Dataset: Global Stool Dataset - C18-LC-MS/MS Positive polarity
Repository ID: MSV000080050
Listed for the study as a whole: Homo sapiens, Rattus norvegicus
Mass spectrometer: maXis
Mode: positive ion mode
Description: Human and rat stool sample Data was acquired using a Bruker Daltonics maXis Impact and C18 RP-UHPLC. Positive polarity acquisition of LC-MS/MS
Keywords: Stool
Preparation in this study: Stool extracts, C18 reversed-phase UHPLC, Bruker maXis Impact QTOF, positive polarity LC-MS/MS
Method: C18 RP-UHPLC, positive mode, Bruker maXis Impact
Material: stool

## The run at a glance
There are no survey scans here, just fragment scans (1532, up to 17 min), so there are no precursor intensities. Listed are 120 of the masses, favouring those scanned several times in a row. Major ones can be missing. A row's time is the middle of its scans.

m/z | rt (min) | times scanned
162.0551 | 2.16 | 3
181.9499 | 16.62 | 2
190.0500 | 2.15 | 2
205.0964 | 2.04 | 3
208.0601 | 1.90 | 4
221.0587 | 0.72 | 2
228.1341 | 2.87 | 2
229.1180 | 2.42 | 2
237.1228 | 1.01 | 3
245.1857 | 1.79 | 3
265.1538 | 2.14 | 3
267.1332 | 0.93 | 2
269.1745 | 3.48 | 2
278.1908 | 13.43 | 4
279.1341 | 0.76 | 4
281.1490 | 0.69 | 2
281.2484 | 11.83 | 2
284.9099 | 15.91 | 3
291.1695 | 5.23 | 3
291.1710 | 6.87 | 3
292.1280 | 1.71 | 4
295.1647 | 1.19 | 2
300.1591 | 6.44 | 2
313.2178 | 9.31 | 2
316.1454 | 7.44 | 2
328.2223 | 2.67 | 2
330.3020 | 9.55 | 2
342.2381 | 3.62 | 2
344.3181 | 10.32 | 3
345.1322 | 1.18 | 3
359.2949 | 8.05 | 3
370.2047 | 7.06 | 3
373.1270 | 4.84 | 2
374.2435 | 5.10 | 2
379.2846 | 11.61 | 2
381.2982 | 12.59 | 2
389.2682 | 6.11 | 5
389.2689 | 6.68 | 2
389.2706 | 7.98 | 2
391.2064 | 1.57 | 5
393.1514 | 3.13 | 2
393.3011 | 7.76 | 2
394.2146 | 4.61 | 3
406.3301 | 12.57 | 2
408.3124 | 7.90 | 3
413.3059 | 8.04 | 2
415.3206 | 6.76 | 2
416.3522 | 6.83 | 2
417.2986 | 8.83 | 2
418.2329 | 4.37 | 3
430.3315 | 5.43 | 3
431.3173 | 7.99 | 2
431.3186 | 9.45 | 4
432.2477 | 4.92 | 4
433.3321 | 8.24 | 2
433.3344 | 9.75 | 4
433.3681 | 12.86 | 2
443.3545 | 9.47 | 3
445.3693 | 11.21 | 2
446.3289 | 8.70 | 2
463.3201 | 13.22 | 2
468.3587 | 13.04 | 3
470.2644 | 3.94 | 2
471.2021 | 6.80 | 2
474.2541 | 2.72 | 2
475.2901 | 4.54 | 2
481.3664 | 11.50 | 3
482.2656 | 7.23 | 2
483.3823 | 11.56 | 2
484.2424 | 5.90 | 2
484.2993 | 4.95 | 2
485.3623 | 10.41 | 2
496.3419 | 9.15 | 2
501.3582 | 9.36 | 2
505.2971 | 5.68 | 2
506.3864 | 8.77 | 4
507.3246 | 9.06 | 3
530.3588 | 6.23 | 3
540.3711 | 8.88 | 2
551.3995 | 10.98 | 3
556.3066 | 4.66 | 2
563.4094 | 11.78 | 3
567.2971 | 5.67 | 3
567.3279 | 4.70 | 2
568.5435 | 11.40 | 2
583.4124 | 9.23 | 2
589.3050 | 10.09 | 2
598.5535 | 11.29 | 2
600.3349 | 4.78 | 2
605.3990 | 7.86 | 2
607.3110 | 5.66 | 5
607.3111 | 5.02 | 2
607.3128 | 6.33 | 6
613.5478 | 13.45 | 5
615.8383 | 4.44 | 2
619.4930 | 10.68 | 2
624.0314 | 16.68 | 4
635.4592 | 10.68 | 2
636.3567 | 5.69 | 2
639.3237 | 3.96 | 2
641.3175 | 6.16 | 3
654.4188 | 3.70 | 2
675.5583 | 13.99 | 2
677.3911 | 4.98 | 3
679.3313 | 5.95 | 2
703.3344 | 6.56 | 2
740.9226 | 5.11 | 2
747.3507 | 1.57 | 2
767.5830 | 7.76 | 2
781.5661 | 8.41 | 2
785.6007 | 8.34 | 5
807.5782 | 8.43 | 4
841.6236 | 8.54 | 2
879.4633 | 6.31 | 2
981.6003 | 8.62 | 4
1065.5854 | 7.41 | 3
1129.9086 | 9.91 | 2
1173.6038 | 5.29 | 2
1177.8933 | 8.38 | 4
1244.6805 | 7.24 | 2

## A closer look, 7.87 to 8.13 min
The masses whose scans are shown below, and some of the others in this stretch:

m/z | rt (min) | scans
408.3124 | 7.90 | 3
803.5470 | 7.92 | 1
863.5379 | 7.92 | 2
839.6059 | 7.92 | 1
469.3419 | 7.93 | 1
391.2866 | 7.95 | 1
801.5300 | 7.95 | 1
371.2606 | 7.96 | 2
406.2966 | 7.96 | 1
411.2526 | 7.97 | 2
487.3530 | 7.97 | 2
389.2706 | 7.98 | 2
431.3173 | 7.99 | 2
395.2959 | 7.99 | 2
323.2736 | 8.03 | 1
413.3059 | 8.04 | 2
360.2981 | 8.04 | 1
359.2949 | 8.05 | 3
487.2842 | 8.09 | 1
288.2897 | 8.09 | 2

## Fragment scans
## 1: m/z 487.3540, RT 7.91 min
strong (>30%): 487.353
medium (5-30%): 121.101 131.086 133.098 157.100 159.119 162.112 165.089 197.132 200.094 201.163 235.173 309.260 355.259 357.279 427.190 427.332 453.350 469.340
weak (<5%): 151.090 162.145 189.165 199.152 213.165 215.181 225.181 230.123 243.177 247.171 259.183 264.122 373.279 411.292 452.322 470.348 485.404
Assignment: Ion formula probably C29H47N2O4+. This scan alone may not settle the call.
Peak assignments: 487.353: C29H47N2O4+ (precursor); 469.340: C29H45N2O3+; 427.332: C27H43N2O2+; 411.292: C27H39O3+; 309.260: C23H33+; 264.122: C14H18NO4+; 259.183: C16H23N2O+; 247.171: C16H23O2+; 243.177: C17H23O+; 215.181: C16H23+; 213.165: C16H21+; 201.163: C15H21+; 197.132: C15H17+; 189.165: C14H21+; 162.112: C7H16NO3+; 157.100: C12H13+; 133.098: C5H13N2O2+; 131.086: C10H11+; 121.101: C9H13+

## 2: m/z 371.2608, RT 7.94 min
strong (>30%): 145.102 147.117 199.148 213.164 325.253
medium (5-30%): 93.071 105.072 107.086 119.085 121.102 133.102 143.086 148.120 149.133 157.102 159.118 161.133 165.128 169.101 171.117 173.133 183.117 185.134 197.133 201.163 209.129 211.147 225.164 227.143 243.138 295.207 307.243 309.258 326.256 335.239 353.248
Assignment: Ion formula C24H35O3+; adduct and structure open. This scan alone may not settle the call.
Peak assignments: 353.248: C24H33O2+; 335.239: C24H31O+; 325.253: C23H33O+; 309.258: C23H33+; 307.243: C23H31+; 295.207: C21H27O+; 243.138: C16H19O2+; 227.143: C16H19O+; 225.164: C17H21+; 213.164: C16H21+; 211.147: C16H19+; 201.163: C15H21+; 199.148: C15H19+; 197.133: C15H17+; 185.134: C14H17+; 183.117: C14H15+; 173.133: C13H17+; 171.117: C13H15+; 169.101: C13H13+; 165.128: C11H17O+; 161.133: C12H17+; 159.118: C12H15+; 157.102: C12H13+; 149.133: C11H17+; 147.117: C11H15+; 145.102: C11H13+; 143.086: C11H11+; 133.102: C10H13+; 121.102: C9H13+; 119.085: C9H11+; 107.086: C8H11+; 93.071: C7H9+

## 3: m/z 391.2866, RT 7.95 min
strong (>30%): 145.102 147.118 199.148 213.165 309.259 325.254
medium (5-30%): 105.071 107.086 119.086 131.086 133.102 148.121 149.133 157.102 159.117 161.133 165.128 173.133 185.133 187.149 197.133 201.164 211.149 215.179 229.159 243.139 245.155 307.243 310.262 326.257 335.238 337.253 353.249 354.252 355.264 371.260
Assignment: Ion formula C24H39O4+; adduct and structure open. Likely class: Steroids and steroid derivatives. This scan alone may not settle the call.
Peak assignments: 355.264: C24H35O2+; 337.253: C24H33O+; 325.254: C23H33O+; 309.259: C23H33+; 307.243: C23H31+; 245.155: C16H21O2+; 229.159: C16H21O+; 215.179: C16H23+; 213.165: C16H21+; 211.149: C16H19+; 201.164: C15H21+; 199.148: C15H19+; 197.133: C15H17+; 187.149: C14H19+; 185.133: C14H17+; 173.133: C13H17+; 165.128: C11H17O+; 161.133: C12H17+; 159.117: C12H15+; 157.102: C12H13+; 149.133: C11H17+; 147.118: C11H15+; 145.102: C11H13+; 133.102: C10H13+; 131.086: C10H11+; 119.086: C9H11+; 107.086: C8H11+; 105.071: C8H9+

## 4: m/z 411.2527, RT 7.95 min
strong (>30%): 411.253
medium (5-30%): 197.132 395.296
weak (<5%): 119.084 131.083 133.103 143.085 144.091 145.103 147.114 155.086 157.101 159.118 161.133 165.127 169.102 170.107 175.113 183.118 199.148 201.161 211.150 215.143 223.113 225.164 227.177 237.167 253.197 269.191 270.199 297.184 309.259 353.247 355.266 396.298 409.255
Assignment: Ion formula probably C24H36NaO4+. This scan alone may not settle the call.
Peak assignments: 411.253: C24H36NaO4+ (precursor); 309.259: C23H33+; 253.197: C19H25+; 223.113: C16H15O+; 211.150: C16H19+; 183.118: C14H15+; 175.113: C12H15O+; 169.102: C13H13+; 165.127: C11H17O+; 161.133: C12H17+; 159.118: C12H15+; 157.101: C12H13+; 155.086: C12H11+; 145.103: C11H13+; 133.103: C10H13+

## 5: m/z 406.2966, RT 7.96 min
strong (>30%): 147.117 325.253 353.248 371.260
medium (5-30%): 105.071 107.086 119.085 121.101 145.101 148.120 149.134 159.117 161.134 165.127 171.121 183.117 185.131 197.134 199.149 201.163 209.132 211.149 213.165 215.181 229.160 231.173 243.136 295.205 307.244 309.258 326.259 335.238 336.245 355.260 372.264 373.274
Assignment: Likely formula C24H36O4 ([M+NH4]+, ion C24H40NO4+). Likely class: Steroids and steroid derivatives.
Peak assignments: 371.260: C24H35O3+; 353.248: C24H33O2+; 335.238: C24H31O+; 325.253: C23H33O+; 309.258: C23H33+; 307.244: C23H31+; 295.205: C21H27O+; 231.173: C16H23O+; 229.160: C16H21O+; 215.181: C16H23+; 213.165: C16H21+; 211.149: C16H19+; 209.132: C16H17+; 201.163: C15H21+; 199.149: C15H19+; 197.134: C15H17+; 185.131: C14H17+; 183.117: C14H15+; 165.127: C11H17O+; 161.134: C12H17+; 159.117: C12H15+; 149.134: C11H17+; 147.117: C11H15+; 145.101: C11H13+; 121.101: C9H13+; 119.085: C9H11+; 107.086: C8H11+; 105.071: C8H9+
Chance of each structure for C24H36O4 [M+NH4]+: 3,12-Diketocholanic acid, CC(CCC(=O)O)C1CCC2C3CCC4CC(=O)CCC4(C)C3CC(=O)C12C: 0.45; 3,7-Diketocholanic acid, CC(CCC(=O)O)C1CCC2C3C(=O)CC4CC(=O)CCC4(C)C3CCC12C: 0.07; something else: 0.48

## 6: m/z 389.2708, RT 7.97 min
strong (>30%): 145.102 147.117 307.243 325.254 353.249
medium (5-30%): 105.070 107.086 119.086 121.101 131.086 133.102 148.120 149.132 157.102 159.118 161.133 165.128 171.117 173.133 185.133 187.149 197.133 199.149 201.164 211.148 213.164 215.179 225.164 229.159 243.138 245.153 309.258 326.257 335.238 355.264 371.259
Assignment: Appears at about the same time as scan 5, and together they fit one molecule, C24H36O4, as [M+NH4]+ there and [M+H]+ here. That would make the ion C24H37O4+.
Peak assignments: 371.259: C24H35O3+; 353.249: C24H33O2+; 335.238: C24H31O+; 325.254: C23H33O+; 309.258: C23H33+; 307.243: C23H31+; 245.153: C16H21O2+; 243.138: C16H19O2+; 229.159: C16H21O+; 225.164: C17H21+; 215.179: C16H23+; 213.164: C16H21+; 211.148: C16H19+; 201.164: C15H21+; 199.149: C15H19+; 197.133: C15H17+; 187.149: C14H19+; 185.133: C14H17+; 173.133: C13H17+; 171.117: C13H15+; 165.128: C11H17O+; 161.133: C12H17+; 159.118: C12H15+; 157.102: C12H13+; 149.132: C11H17+; 147.117: C11H15+; 145.102: C11H13+; 133.102: C10H13+; 131.086: C10H11+; 121.101: C9H13+; 119.086: C9H11+; 107.086: C8H11+; 105.070: C8H9+

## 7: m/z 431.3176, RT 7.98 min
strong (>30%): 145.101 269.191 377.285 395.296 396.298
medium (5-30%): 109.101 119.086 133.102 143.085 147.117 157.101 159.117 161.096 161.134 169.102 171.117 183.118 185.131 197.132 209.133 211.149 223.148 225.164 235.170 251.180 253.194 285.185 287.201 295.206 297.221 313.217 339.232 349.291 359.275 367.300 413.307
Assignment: Ion formula C27H43O4+; adduct and structure open. Likely class: Steroids and steroid derivatives.
Peak assignments: 413.307: C27H41O3+; 395.296: C27H39O2+; 377.285: C27H37O+; 367.300: C26H39O+; 359.275: C27H35+; 349.291: C26H37+; 313.217: C21H29O2+; 297.221: C21H29O+; 287.201: C19H27O2+; 285.185: C19H25O2+; 269.191: C19H25O+; 253.194: C19H25+; 235.170: C15H23O2+; 225.164: C17H21+; 223.148: C17H19+; 211.149: C16H19+; 209.133: C16H17+; 197.132: C15H17+; 185.131: C14H17+; 183.118: C14H15+; 171.117: C13H15+; 169.102: C13H13+; 161.134: C12H17+; 161.096: C11H13O+; 159.117: C12H15+; 157.101: C12H13+; 147.117: C11H15+; 145.101: C11H13+; 143.085: C11H11+; 133.102: C10H13+; 119.086: C9H11+; 109.101: C8H13+

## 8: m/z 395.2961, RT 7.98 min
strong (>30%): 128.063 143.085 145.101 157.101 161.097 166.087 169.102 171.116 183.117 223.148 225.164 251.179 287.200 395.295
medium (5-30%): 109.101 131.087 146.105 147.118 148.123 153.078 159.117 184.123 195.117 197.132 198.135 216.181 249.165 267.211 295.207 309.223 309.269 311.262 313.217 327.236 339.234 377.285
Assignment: Neutral losses: H2O to 377.285, C4H8 to 339.234. Ranked ion formulas (unconfirmed): C27H39O2+ 0.86. Assuming C27H39O2+: assigned product ions: 377.285 C27H37O+, 339.234 C23H31O2+, 313.217 C21H29O2+, 309.223 C22H29O+, 295.207 C21H27O+, 287.200 C19H27O2+, 267.211 C20H27+, 251.179 C19H23+, 249.165 C19H21+, 225.164 C17H21+, 223.148 C17H19+, 197.132 C15H17+, 195.117 C15H15+, 183.117 C14H15+, 171.116 C13H15+, 169.102 C13H13+, 161.097 C11H13O+, 159.117 C12H15+, 157.101 C12H13+, 147.118 C11H15+, 145.101 C11H13+, 143.085 C11H11+, 131.087 C10H11+, 109.101 C8H13+.

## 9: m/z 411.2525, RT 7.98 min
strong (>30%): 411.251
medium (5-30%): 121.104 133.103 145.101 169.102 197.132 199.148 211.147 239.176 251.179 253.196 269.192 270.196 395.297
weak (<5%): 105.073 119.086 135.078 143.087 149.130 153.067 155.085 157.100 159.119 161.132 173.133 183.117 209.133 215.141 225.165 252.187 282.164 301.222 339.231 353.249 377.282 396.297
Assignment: Elutes with scan 5, and the two masses fit one molecule, C24H36O4, as [M+NH4]+ there and [M+Na]+ here. The ion is then C24H36NaO4+.
Peak assignments: 411.251: C24H36NaO4+ (precursor); 269.192: C19H25O+; 253.196: C19H25+; 225.165: C17H21+; 209.133: C16H17+; 173.133: C13H17+; 169.102: C13H13+; 161.132: C12H17+; 145.101: C11H13+; 143.087: C11H11+; 135.078: C7H12NaO+; 133.103: C10H13+; 119.086: C9H11+

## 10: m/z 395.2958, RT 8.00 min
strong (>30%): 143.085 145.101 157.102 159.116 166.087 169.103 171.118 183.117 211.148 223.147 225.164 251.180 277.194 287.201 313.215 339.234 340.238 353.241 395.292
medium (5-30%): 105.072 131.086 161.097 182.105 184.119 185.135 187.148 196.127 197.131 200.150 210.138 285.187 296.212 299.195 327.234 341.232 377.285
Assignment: Ion formula probably C27H39O2+.
Peak assignments: 395.292: C27H39O2+ (precursor); 377.285: C27H37O+; 339.234: C23H31O2+; 327.234: C22H31O2+; 313.215: C21H29O2+; 287.201: C19H27O2+; 285.187: C19H25O2+; 277.194: C21H25+; 251.180: C19H23+; 225.164: C17H21+; 223.147: C17H19+; 211.148: C16H19+; 197.131: C15H17+; 187.148: C14H19+; 185.135: C14H17+; 183.117: C14H15+; 171.118: C13H15+; 169.103: C13H13+; 161.097: C11H13O+; 159.116: C12H15+; 157.102: C12H13+; 145.101: C11H13+; 143.085: C11H11+; 131.086: C10H11+; 105.072: C8H9+

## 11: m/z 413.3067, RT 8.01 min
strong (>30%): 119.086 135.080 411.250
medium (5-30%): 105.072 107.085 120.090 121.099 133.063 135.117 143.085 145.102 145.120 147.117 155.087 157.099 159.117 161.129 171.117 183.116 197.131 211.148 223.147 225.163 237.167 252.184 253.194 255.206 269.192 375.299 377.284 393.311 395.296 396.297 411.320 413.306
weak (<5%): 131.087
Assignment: Ion formula probably C27H41O3+.
Peak assignments: 413.306: C27H41O3+ (precursor); 395.296: C27H39O2+; 377.284: C27H37O+; 269.192: C19H25O+; 253.194: C19H25+; 225.163: C17H21+; 223.147: C17H19+; 211.148: C16H19+; 197.131: C15H17+; 183.116: C14H15+; 171.117: C13H15+; 159.117: C12H15+; 155.087: C12H11+; 147.117: C11H15+; 145.102: C11H13+; 143.085: C11H11+; 135.117: C10H15+; 135.080: C9H11O+; 131.087: C10H11+; 121.099: C9H13+; 119.086: C9H11+; 107.085: C8H11+; 105.072: C8H9+

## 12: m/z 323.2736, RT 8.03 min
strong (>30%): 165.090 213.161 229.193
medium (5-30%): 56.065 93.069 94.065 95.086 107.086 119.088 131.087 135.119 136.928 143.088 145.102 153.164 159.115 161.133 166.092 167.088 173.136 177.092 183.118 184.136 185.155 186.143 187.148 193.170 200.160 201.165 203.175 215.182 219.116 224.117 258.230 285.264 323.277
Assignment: Fragments with one fitting formula: 153.164 C11H21+, 107.086 C8H11+, 95.086 C7H11+.

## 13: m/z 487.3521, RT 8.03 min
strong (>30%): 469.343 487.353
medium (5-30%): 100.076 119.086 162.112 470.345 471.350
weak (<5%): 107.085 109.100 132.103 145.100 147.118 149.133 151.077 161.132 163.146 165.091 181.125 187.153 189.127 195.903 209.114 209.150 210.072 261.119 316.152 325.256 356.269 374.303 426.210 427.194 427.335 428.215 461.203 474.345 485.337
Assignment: Ion formula probably C29H47N2O4+. This scan alone may not settle the call.
Peak assignments: 487.353: C29H47N2O4+ (precursor); 469.343: C29H45N2O3+; 427.335: C27H43N2O2+; 374.303: C24H40NO2+; 325.256: C23H33O+; 316.152: C18H22NO4+; 209.150: C8H21N2O4+; 189.127: C13H17O+; 165.091: C10H13O2+; 162.112: C7H16NO3+; 161.132: C12H17+; 151.077: C9H11O2+; 149.133: C11H17+; 147.118: C11H15+; 145.100: C11H13+; 132.103: C6H14NO2+; 119.086: C9H11+; 109.100: C8H13+; 107.085: C8H11+; 100.076: C5H10NO+

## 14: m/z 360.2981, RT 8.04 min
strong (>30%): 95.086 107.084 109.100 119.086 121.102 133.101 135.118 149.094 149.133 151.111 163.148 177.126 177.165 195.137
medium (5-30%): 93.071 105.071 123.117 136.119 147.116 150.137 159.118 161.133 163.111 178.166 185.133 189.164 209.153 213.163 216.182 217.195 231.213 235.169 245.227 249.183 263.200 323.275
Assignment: Ion formula probably C24H39O2+. What was isolated is the M+1 isotope of that ion.

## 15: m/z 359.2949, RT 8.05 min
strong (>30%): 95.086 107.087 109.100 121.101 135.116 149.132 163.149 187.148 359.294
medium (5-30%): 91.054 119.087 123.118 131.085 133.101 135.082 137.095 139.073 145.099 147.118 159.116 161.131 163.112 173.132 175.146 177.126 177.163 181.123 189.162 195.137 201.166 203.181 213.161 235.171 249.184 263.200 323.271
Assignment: Putatively Lithocholic acid (C24H40O3, [M+H-H2O]+): CC(CCC(=O)O)C1CCC2C3CCC4CC(O)CCC4(C)C3CCC12C. Class: Lipids and lipid-like molecules / Steroids and steroid derivatives.
Peak assignments: 359.294: C24H39O2+ (precursor); 323.271: C24H35+; 263.200: C17H27O2+; 249.184: C16H25O2+; 235.171: C15H23O2+; 213.161: C16H21+; 203.181: C15H23+; 195.137: C12H19O2+; 189.162: C14H21+; 187.148: C14H19+; 181.123: C11H17O2+; 177.163: C13H21+; 177.126: C12H17O+; 173.132: C13H17+; 163.149: C12H19+; 163.112: C11H15O+; 161.131: C12H17+; 159.116: C12H15+; 149.132: C11H17+; 147.118: C11H15+; 135.116: C10H15+; 135.082: C9H11O+; 133.101: C10H13+; 123.118: C9H15+; 121.101: C9H13+; 119.087: C9H11+; 109.100: C8H13+; 107.087: C8H11+; 95.086: C7H11+

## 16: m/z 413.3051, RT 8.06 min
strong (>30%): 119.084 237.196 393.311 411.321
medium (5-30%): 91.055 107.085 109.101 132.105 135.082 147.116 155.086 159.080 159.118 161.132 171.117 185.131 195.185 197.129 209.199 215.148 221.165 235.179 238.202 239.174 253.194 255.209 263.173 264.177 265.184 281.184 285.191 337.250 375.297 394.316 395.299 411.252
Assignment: Ion formula probably C27H41O3+. This scan alone may not settle the call. Some main peaks are unassigned, so the spectrum may be mixed.

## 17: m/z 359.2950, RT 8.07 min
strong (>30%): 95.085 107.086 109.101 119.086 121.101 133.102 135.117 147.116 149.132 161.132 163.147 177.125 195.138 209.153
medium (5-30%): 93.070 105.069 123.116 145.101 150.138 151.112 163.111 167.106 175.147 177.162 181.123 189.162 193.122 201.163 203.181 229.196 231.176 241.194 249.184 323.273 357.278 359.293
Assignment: Ion formula C24H39O2+; adduct and structure open. Likely class: Steroids and steroid derivatives.
Peak assignments: 359.293: C24H39O2+ (precursor); 323.273: C24H35+; 249.184: C16H25O2+; 241.194: C18H25+; 231.176: C16H23O+; 229.196: C17H25+; 209.153: C13H21O2+; 203.181: C15H23+; 201.163: C15H21+; 195.138: C12H19O2+; 193.122: C12H17O2+; 189.162: C14H21+; 181.123: C11H17O2+; 177.162: C13H21+; 175.147: C13H19+; 167.106: C10H15O2+; 163.147: C12H19+; 163.111: C11H15O+; 161.132: C12H17+; 151.112: C10H15O+; 149.132: C11H17+; 147.116: C11H15+; 145.101: C11H13+; 135.117: C10H15+; 133.102: C10H13+; 123.116: C9H15+; 121.101: C9H13+; 119.086: C9H11+; 109.101: C8H13+; 107.086: C8H11+; 105.069: C8H9+; 95.085: C7H11+; 93.070: C7H9+

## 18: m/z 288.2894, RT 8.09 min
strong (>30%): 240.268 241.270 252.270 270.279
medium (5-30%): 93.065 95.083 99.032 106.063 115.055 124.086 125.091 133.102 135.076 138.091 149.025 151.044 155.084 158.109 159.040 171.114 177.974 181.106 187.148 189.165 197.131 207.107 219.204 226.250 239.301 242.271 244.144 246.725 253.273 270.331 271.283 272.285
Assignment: Ion formula probably C17H38NO2+.
Peak assignments: 270.279: C17H36NO+; 252.270: C17H34N+; 240.268: C16H34N+; 226.250: C15H32N+

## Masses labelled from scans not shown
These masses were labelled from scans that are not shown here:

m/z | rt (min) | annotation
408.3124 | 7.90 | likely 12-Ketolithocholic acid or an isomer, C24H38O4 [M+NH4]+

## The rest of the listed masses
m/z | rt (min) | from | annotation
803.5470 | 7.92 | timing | probably [2M+Na]+ of the molecule that gives 408.3124 (likely 12-Ketolithocholic acid or an isomer)
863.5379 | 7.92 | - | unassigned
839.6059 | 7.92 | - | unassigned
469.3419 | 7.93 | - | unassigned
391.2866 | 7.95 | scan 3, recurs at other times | probably C24H39O4+ (perhaps background, or a peak's tail)
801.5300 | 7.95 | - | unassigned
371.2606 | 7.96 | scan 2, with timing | probably [M+H-H2O]+ of the molecule that gives 406.2966 (C24H36O4)
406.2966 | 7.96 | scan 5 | probably C24H36O4 [M+NH4]+
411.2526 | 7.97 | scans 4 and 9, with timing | probably [M+Na]+ of the molecule that gives 406.2966 (C24H36O4)
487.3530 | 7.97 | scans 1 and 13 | tentatively C29H47N2O4+
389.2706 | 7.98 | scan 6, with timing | probably [M+H]+ of the molecule that gives 406.2966 (C24H36O4)
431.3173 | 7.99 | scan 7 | C27H43O4+
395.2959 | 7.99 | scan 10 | tentatively C27H39O2+
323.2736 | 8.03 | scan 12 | unassigned
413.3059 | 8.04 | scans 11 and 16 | tentatively C27H41O3+
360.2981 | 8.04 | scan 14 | perhaps an isotope peak of C24H39O2+
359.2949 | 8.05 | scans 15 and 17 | putatively Lithocholic acid, C24H40O3 [M+H-H2O]+
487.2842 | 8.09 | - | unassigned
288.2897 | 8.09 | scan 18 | tentatively C17H38NO2+

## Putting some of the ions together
- At 7.90 min, 2 masses probably come from one molecule, likely 12-Ketolithocholic acid or an isomer (C24H38O4): 408.3124 [M+NH4]+ and 803.5470 [2M+Na]+.
- At 7.96 min, 4 masses probably come from one molecule, C24H36O4: 406.2966 [M+NH4]+, 389.2706 [M+H]+, 411.2526 [M+Na]+ and 371.2606 [M+H-H2O]+.